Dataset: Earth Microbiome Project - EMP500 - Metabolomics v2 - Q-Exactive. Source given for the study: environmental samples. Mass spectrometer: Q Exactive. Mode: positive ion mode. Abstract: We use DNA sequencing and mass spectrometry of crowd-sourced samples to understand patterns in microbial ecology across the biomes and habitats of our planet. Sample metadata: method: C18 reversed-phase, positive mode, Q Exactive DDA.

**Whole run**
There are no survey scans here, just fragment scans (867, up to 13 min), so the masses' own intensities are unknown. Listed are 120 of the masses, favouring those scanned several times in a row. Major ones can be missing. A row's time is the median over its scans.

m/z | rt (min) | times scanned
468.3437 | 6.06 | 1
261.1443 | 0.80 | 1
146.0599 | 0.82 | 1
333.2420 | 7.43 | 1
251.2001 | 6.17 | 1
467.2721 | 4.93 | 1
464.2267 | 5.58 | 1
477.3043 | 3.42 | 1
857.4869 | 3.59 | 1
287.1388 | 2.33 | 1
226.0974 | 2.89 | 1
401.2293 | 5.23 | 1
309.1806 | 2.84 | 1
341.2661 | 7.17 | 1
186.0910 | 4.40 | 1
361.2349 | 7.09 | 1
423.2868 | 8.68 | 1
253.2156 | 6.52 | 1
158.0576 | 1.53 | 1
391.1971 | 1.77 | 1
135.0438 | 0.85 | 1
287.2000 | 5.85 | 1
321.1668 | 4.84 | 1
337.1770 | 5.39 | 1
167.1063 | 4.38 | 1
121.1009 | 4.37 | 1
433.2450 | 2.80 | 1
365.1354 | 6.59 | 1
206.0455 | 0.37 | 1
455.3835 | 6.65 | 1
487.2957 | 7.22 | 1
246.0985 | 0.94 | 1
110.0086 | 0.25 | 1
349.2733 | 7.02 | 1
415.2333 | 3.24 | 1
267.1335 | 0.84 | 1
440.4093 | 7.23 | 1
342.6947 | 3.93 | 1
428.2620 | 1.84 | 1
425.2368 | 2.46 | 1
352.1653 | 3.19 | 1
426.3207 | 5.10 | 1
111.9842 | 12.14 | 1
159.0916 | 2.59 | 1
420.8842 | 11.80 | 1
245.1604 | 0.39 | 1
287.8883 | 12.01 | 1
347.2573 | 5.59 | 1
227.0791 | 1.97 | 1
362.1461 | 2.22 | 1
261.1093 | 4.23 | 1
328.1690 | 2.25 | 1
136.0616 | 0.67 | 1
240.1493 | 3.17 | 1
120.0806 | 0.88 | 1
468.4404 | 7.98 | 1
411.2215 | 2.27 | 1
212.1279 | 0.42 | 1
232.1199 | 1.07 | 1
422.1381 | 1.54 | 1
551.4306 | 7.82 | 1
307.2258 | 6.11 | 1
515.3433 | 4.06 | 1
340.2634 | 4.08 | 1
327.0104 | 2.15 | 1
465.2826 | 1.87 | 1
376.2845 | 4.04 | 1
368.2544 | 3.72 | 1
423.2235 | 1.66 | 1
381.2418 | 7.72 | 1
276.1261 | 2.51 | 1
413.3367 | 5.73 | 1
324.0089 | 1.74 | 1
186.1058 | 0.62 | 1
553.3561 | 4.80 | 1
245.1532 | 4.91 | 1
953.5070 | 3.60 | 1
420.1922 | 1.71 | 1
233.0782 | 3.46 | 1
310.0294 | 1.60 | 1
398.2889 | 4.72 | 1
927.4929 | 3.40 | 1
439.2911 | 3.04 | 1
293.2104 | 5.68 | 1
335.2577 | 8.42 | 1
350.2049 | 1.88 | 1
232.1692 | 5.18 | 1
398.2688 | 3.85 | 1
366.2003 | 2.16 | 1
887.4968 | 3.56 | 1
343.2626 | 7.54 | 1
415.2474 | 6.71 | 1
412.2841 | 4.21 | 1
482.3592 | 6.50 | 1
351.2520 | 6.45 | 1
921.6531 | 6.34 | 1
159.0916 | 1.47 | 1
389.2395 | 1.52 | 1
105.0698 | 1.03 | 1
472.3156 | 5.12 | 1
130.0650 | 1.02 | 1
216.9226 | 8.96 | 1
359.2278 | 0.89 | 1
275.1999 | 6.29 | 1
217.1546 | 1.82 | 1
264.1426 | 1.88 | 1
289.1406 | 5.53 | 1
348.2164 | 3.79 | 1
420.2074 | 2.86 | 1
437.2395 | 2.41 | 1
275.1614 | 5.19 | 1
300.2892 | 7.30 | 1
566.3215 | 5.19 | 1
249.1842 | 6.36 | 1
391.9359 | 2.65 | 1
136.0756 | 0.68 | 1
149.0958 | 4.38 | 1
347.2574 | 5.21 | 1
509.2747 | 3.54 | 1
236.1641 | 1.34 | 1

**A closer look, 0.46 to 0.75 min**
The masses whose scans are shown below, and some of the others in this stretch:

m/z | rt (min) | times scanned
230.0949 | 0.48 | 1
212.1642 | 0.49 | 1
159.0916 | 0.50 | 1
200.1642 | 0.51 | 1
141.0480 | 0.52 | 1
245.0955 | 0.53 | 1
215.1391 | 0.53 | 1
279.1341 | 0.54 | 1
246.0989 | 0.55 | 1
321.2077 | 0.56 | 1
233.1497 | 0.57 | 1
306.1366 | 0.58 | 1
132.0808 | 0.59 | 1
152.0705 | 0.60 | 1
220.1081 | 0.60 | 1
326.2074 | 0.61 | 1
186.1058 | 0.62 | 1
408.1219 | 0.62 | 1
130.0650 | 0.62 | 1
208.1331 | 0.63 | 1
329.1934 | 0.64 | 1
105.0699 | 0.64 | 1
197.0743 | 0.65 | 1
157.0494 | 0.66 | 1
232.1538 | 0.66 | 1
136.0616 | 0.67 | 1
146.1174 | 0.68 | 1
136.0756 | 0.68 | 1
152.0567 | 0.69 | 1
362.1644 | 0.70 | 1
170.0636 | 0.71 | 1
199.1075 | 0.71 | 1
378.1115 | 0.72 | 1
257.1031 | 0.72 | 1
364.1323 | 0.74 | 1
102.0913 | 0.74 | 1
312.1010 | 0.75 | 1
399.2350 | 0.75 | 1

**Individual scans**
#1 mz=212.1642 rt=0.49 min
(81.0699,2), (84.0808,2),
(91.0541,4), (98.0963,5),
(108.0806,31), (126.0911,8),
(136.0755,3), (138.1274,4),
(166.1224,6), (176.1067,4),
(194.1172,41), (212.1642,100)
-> Tentative composition C12H22NO2+. Estimated probability 0.81.
Peaks:
81.0699 C6H9+
84.0808 C5H10N+
91.0541 C7H7+
98.0963 C6H12N+
108.0806 C7H10N+
126.0911 C7H12NO+ (loss of C5H10O)
138.1274 C9H16N+ (loss of C3H6O2)
166.1224 C10H16NO+ (loss of C2H6O)
212.1642 C12H22NO2+ precursor

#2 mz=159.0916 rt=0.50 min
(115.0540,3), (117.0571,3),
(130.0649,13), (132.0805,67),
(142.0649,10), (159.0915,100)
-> Likely formula C10H10N2 ([M+H]+, ion C10H11N2+). Estimated probability 0.81.
Peaks:
115.0540 C9H7+ (loss of CH4N2)
130.0649 C9H8N+ (loss of CH3N)
132.0805 C9H10N+ (loss of HCN)
142.0649 C10H8N+ (loss of NH3)
159.0915 C10H11N2+ precursor
Structure candidates for C10H10N2 [M+H]+, most likely first:
1,2,3,4-tetrahydropyrrolo[2,3-b]indole, c1ccc2c3c([nH]c2c1)NCC3, p=0.15
none of these, p=0.85

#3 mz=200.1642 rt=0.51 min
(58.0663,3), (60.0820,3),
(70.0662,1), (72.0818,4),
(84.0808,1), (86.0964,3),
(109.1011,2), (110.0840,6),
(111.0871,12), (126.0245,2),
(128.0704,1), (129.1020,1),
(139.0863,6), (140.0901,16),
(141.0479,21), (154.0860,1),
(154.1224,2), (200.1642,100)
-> Tentative composition C11H22NO2+. Possibly formed in the source.

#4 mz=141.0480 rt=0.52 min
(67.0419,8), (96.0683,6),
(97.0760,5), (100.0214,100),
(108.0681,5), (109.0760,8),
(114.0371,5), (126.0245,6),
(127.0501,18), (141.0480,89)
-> Composition C6H9N2S+; not identified further. Estimated probability 0.99.
Peaks:
97.0760 C5H9N2+ (loss of CS)
100.0214 C4H6NS+ (loss of C2H3N)
109.0760 C6H9N2+ (loss of S)
114.0371 C5H8NS+ (loss of HCN)
141.0480 C6H9N2S+ precursor

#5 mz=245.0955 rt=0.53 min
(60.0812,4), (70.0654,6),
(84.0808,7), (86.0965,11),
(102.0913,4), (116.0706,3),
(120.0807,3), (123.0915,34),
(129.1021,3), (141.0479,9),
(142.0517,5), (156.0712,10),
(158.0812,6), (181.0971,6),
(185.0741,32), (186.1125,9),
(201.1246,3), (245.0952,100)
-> Likely formula C10H16N2O3S ([M+H]+, ion C10H17N2O3S+). Estimated probability 0.77.
Peaks:
60.0812 C3H10N+
70.0654 C4H8N+
84.0808 C5H10N+
86.0965 C5H12N+
102.0913 C5H12NO+
116.0706 C5H10NO2+
120.0807 C8H10N+
123.0915 C7H11N2+
129.1021 C6H13N2O+
141.0479 C6H9N2S+
142.0517 C9H6N2+•
158.0812 C7H12NO3+ (loss of C3H5NS)
181.0971 C9H13N2O2+ (loss of CH4OS)
185.0741 C8H13N2OS+ (loss of C2H4O2)
186.1125 C9H16NO3+ (loss of CHNS)
245.0952 C10H17N2O3S+ precursor

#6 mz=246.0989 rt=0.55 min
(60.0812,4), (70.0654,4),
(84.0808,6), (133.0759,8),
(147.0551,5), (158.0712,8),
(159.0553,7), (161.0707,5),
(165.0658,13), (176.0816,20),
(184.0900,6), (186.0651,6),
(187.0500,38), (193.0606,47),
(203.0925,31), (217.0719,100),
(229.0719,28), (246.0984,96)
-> Tentatively N=C1NC(=O)C(=C2CCNC(=O)c3[nH]ccc32)N1 (C11H11N5O2, [M+H]+). Estimated probability 0.58.
Peaks:
70.0654 C4H8N+
133.0759 C8H9N2+
147.0551 C8H7N2O+ (loss of C3H5N3O)
158.0712 C9H8N3+ (loss of C2H4N2O2)
159.0553 C9H7N2O+ (loss of C2H5N3O)
161.0707 C9H9N2O+ (loss of C2H3N3O)
165.0658 C8H9N2O2+ (loss of C3H3N3)
176.0816 C9H10N3O+ (loss of C2H2N2O)
186.0651 C10H8N3O+ (loss of CH4N2O)
187.0500 C10H7N2O2+ (loss of CH5N3)
203.0925 C10H11N4O+ (loss of HNCO)
217.0719 C10H9N4O2+ (loss of CH3N)
229.0719 C11H9N4O2+ (loss of NH3)
246.0984 C11H12N5O2+ precursor
Structure candidates for C11H11N5O2 [M+H]+, most likely first:
N=C1NC(=O)C(=C2CCNC(=O)c3[nH]ccc32)N1, p=0.58
NC1=NC(=C2CNC(=O)c3[nH]ccc3C2)C(=O)N1, p=0.06
none of these, p=0.36

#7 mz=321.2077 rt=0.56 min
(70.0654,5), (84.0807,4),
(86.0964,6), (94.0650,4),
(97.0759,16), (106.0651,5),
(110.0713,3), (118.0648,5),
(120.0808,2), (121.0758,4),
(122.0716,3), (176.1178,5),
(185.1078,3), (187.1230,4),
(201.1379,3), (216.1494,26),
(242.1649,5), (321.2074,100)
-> Tentative composition C20H25N4+. Estimated probability 0.59.
Peaks:
70.0654 C4H8N+
84.0807 C5H10N+
86.0964 C5H12N+
94.0650 C6H8N+
97.0759 C5H9N2+
106.0651 C7H8N+
110.0713 C5H8N3+
118.0648 C8H8N+
120.0808 C8H10N+
121.0758 C7H9N2+
122.0716 C6H8N3+
176.1178 C10H14N3+
185.1078 C12H13N2+
187.1230 C12H15N2+
201.1379 C13H17N2+
216.1494 C13H18N3+
242.1649 C15H20N3+ (loss of C5H5N)
321.2074 C20H25N4+ precursor

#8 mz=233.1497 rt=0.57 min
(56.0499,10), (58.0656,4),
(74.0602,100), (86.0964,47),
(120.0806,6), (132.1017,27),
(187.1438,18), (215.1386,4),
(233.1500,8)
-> Likely formula C10H20N2O4 ([M+H]+, ion C10H21N2O4+). Estimated probability 0.98. Class: Carboxylic acids and derivatives.
Peaks:
56.0499 C3H6N+
58.0656 C3H8N+
74.0602 C3H8NO+
86.0964 C5H12N+
120.0806 C8H10N+
132.1017 C6H14NO2+
187.1438 C9H19N2O2+ (loss of CH2O2)
215.1386 C10H19N2O3+ (loss of H2O)
233.1500 C10H21N2O4+ precursor

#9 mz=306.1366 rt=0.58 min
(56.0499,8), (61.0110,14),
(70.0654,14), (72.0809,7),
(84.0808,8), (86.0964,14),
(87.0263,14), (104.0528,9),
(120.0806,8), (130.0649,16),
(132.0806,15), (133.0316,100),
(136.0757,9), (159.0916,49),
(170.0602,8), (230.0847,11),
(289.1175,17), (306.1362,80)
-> Low-mass fragments fit 159.0916 C10H11N2+, 136.0757 C8H10NO+, 132.0806 C9H10N+, 130.0649 C9H8N+, 120.0806 C8H10N+, 86.0964 C5H12N+, 84.0808 C5H10N+, 72.0809 C4H10N+, 70.0654 C4H8N+, 56.0499 C3H6N+.

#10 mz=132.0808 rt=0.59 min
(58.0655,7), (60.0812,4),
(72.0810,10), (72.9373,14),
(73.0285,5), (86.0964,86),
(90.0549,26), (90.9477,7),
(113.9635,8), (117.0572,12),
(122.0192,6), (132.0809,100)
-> Composition C9H10N+; not identified further.

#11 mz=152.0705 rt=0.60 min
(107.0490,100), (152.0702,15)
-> Composition C8H10NO2+; not identified further. Estimated probability 1.00.
Peaks:
107.0490 C7H7O+ (loss of CH3NO)
152.0702 C8H10NO2+ precursor

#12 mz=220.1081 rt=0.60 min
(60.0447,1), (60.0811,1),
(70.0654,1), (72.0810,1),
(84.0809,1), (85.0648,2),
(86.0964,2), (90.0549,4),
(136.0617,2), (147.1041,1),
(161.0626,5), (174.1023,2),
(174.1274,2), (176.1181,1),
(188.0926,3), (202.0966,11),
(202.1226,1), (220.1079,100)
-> Likely formula C11H13N3O2 ([M+H]+, ion C11H14N3O2+). Estimated probability 0.73.
Peaks:
60.0447 C2H6NO+
60.0811 C3H10N+
70.0654 C4H8N+
72.0810 C4H10N+
84.0809 C5H10N+
85.0648 C5H9O+
90.0549 C3H8NO2+
147.1041 C10H13N+•
174.1023 C10H12N3+ (loss of CH2O2)
176.1181 C10H14N3+ (loss of CO2)
202.0966 C11H12N3O+ (loss of H2O)
220.1079 C11H14N3O2+ precursor

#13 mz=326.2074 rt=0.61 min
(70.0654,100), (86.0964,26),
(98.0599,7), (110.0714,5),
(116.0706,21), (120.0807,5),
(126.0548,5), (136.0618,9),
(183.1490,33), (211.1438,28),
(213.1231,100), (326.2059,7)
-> [M+H]+ of C16H27N3O4; a weak lead is Ile-Pro-Pro, CCC(C)C(N)C(=O)N1CCCC1C(=O)N1CCCC1C(=O)O or something close to it. Estimated probability 0.57. Class: Polypeptides.
Peaks:
70.0654 C4H8N+
86.0964 C5H12N+
98.0599 C5H8NO+
110.0714 C5H8N3+
116.0706 C5H10NO2+
120.0807 C8H10N+
126.0548 C6H8NO2+
183.1490 C10H19N2O+
211.1438 C11H19N2O2+
213.1231 C10H17N2O3+
326.2059 C16H28N3O4+ precursor

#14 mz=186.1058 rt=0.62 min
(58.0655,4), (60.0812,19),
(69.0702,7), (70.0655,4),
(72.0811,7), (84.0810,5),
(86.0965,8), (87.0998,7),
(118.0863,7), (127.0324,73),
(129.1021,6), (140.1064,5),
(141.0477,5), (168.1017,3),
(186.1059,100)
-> Composition C8H16N3S+; not identified further. Estimated probability 0.99.
Peaks:
58.0655 C3H8N+
60.0812 C3H10N+
69.0702 C5H9+
70.0655 C4H8N+
72.0811 C4H10N+
84.0810 C5H10N+
86.0965 C5H12N+
127.0324 C5H7N2S+ (loss of C3H9N)
141.0477 C6H9N2S+ (loss of C2H7N)
186.1059 C8H16N3S+ precursor
Structure candidates for C8H16N3S [M]+, most likely first:
C[N+](C)(C)CCc1csc(N)n1 (in silico), p=0.07
C[N+](C)(C)CCSc1ncc[nH]1 (in silico), p=0.06
none of these, p=0.87

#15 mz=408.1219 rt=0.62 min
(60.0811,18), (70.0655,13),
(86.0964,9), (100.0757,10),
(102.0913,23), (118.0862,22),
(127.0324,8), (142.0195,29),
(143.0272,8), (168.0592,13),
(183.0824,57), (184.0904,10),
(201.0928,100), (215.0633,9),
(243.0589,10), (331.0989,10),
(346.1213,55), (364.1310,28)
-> Mass differences fit CO2 to 364.1310. Candidate ion formulas, none certain: C18H22N3O6S+ 0.88. Top candidate: [M+H]+ of C18H21N3O6S. Under C18H22N3O6S+: fragment formulas: 364.1310 C17H22N3O4S+, 346.1213 C17H20N3O3S+, 243.0589 C13H11N2OS+, 215.0633 C12H11N2S+, 184.0904 C8H14N3S+, 168.0592 C7H10N3S+, 143.0272 C5H7N2OS+, 127.0324 C5H7N2S+, 118.0862 C5H12NO2+, 102.0913 C5H12NO+, 100.0757 C5H10NO+, 86.0964 C5H12N+, 70.0655 C4H8N+, 60.0811 C3H10N+.

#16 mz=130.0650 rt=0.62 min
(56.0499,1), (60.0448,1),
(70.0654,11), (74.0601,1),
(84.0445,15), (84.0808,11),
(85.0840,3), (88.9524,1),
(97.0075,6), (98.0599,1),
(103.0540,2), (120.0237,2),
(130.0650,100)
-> Composition C9H8N+; not identified further.

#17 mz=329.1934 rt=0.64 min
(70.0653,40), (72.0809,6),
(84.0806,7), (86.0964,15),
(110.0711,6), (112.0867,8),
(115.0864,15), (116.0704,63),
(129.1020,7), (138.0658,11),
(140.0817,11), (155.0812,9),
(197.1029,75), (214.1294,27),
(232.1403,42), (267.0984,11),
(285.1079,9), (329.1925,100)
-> Likely formula C13H24N6O4 ([M+H]+, ion C13H25N6O4+). Estimated probability 0.97. Class: Polypeptides.
Peaks:
70.0653 C4H8N+
72.0809 C4H10N+
84.0806 C5H10N+
86.0964 C5H12N+
110.0711 C5H8N3+
112.0867 C5H10N3+
115.0864 C5H11N2O+
116.0704 C5H10NO2+
129.1020 C6H13N2O+
138.0658 C6H8N3O+
140.0817 C6H10N3O+
155.0812 C7H11N2O2+
197.1029 C8H13N4O2+
214.1294 C8H16N5O2+
232.1403 C8H18N5O3+ (loss of C5H7NO)
329.1925 C13H25N6O4+ precursor

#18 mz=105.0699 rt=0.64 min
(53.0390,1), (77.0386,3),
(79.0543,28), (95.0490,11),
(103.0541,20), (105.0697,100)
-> Composition C8H9+; not identified further. Estimated probability 1.00.
Peaks:
53.0390 C4H5+ (loss of C4H4)
77.0386 C6H5+ (loss of C2H4)
79.0543 C6H7+ (loss of C2H2)
105.0697 C8H9+ precursor

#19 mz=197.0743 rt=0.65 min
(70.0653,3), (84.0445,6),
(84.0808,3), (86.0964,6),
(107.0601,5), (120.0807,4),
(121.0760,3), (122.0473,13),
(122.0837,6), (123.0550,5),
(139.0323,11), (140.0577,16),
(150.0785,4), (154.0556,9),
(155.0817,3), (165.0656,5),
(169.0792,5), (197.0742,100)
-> Mass differences fit CO to 169.0792. Low-mass fragments fit 123.0550 C6H7N2O+, 121.0760 C7H9N2+, 120.0807 C8H10N+, 107.0601 C6H7N2+, 84.0808 C5H10N+, 84.0445 C4H6NO+, 70.0653 C4H8N+.

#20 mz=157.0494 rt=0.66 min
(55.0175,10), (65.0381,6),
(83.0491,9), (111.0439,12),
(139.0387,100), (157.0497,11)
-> Likely formula C7H8O4 ([M+H]+, ion C7H9O4+). Estimated probability 0.93.
Peaks:
55.0175 C3H3O+
65.0381 C5H5+ (loss of C2H4O4)
83.0491 C5H7O+ (loss of C2H2O3)
111.0439 C6H7O2+ (loss of CH2O2)
139.0387 C7H7O3+ (loss of H2O)
157.0497 C7H9O4+ precursor

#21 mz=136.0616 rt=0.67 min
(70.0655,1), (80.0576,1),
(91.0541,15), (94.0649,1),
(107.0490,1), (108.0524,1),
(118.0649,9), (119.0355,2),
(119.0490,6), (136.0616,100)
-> Composition C5H6N5+; not identified further.

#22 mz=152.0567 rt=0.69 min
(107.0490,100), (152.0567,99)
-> Composition C5H6N5O+; not identified further.

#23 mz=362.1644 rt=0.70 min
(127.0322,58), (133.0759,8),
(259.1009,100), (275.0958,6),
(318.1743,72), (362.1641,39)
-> Tentative composition C17H24N5O2S+. Estimated probability 0.51.
Peaks:
127.0322 C5H7N2S+
133.0759 C8H9N2+
259.1009 C13H15N4S+
275.0958 C13H15N4OS+ (loss of C4H9NO)
318.1743 C16H24N5S+ (loss of CO2)
362.1641 C17H24N5O2S+ precursor

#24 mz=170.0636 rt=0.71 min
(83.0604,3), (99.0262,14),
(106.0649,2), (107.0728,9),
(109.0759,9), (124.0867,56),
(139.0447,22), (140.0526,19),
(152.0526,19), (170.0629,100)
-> Composition C8H12NOS+; not identified further. Estimated probability 1.00.
Peaks:
99.0262 C5H7S+ (loss of C3H5NO)
106.0649 C7H8N+ (loss of CH4OS)
107.0728 C7H9N+•
139.0447 C7H9NS+•
140.0526 C7H10NS+ (loss of CH2O)
152.0526 C8H10NS+ (loss of H2O)
170.0629 C8H12NOS+ precursor

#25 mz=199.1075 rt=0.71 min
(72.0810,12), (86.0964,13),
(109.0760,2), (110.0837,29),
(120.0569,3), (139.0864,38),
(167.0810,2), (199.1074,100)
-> Composition C9H15N2O3+; not identified further. Estimated probability 1.00.
Peaks:
72.0810 C4H10N+
86.0964 C5H12N+
109.0760 C6H9N2+ (loss of C3H6O3)
139.0864 C7H11N2O+ (loss of C2H4O2)
167.0810 C8H11N2O2+ (loss of CH4O)
199.1074 C9H15N2O3+ precursor

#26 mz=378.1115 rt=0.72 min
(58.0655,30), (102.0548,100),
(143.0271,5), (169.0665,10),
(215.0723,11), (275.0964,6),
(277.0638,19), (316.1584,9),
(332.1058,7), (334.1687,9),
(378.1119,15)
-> C17H20N3O5S+ fits the precursor's mass; [M+H]+ of C17H19N3O5S. Structure not assigned.
Peaks:
58.0655 C3H8N+
102.0548 C4H8NO2+
143.0271 C5H7N2OS+
169.0665 C7H11N3S+•
277.0638 C13H13N2O3S+
332.1058 C16H18N3O3S+ (loss of CH2O2)
378.1119 C17H20N3O5S+ precursor

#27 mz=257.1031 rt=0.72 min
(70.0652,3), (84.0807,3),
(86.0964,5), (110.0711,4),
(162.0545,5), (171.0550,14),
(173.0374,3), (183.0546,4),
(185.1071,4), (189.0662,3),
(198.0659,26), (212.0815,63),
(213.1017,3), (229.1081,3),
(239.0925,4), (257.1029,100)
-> Composition C13H13N4O2+; not identified further. Estimated probability 0.96.
Peaks:
70.0652 C4H8N+
110.0711 C5H8N3+
162.0545 C9H8NO2+ (loss of C4H5N3)
171.0550 C10H7N2O+ (loss of C3H6N2O)
183.0546 C11H7N2O+ (loss of C2H6N2O)
185.1071 C12H13N2+ (loss of CN2O2)
189.0662 C10H9N2O2+ (loss of C3H4N2)
198.0659 C11H8N3O+ (loss of C2H5NO)
212.0815 C12H10N3O+ (loss of CH3NO)
229.1081 C12H13N4O+ (loss of CO)
239.0925 C13H11N4O+ (loss of H2O)
257.1029 C13H13N4O2+ precursor

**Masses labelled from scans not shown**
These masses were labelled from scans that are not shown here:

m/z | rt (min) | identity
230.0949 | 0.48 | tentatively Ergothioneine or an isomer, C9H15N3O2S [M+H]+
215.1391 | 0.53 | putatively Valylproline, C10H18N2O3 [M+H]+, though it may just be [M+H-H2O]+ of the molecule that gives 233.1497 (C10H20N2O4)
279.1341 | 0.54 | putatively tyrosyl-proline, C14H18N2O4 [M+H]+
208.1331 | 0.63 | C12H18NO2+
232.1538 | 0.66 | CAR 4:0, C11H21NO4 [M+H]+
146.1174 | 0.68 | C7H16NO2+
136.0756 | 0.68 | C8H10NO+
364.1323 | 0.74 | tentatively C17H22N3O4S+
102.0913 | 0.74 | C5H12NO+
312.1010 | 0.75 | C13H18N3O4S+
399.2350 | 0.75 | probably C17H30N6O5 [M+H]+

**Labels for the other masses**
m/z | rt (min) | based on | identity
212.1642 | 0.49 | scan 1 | tentatively C12H22NO2+
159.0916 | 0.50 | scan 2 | probably C10H10N2 [M+H]+
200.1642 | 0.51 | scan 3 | tentatively C11H22NO2+
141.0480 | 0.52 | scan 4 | C6H9N2S+
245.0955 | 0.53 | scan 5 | probably C10H16N2O3S [M+H]+
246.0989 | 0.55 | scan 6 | tentatively N=C1NC(=O)C(=C2CCNC(=O)c3[nH]ccc32)N1, C11H11N5O2 [M+H]+
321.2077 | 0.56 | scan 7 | tentatively C20H25N4+
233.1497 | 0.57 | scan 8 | probably C10H20N2O4 [M+H]+
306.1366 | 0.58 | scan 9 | unknown
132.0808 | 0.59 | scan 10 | probably C9H10N+
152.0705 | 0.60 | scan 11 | C8H10NO2+
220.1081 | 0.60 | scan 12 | probably C11H13N3O2 [M+H]+
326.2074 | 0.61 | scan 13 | tentatively Ile-Pro-Pro or an isomer, C16H27N3O4 [M+H]+
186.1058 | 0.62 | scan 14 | C8H16N3S+
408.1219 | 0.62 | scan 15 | unknown
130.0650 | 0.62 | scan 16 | probably C9H8N+
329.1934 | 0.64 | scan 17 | probably C13H24N6O4 [M+H]+
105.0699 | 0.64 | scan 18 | C8H9+
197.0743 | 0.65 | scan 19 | unknown
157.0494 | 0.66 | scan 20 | probably C7H8O4 [M+H]+
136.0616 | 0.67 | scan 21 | probably C5H6N5+
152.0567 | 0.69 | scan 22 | probably C5H6N5O+
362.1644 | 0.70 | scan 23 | tentatively C17H24N5O2S+
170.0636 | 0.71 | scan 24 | C8H12NOS+
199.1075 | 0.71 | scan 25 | C9H15N2O3+
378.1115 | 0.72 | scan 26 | probably C17H19N3O5S [M+H]+
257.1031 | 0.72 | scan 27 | C13H13N4O2+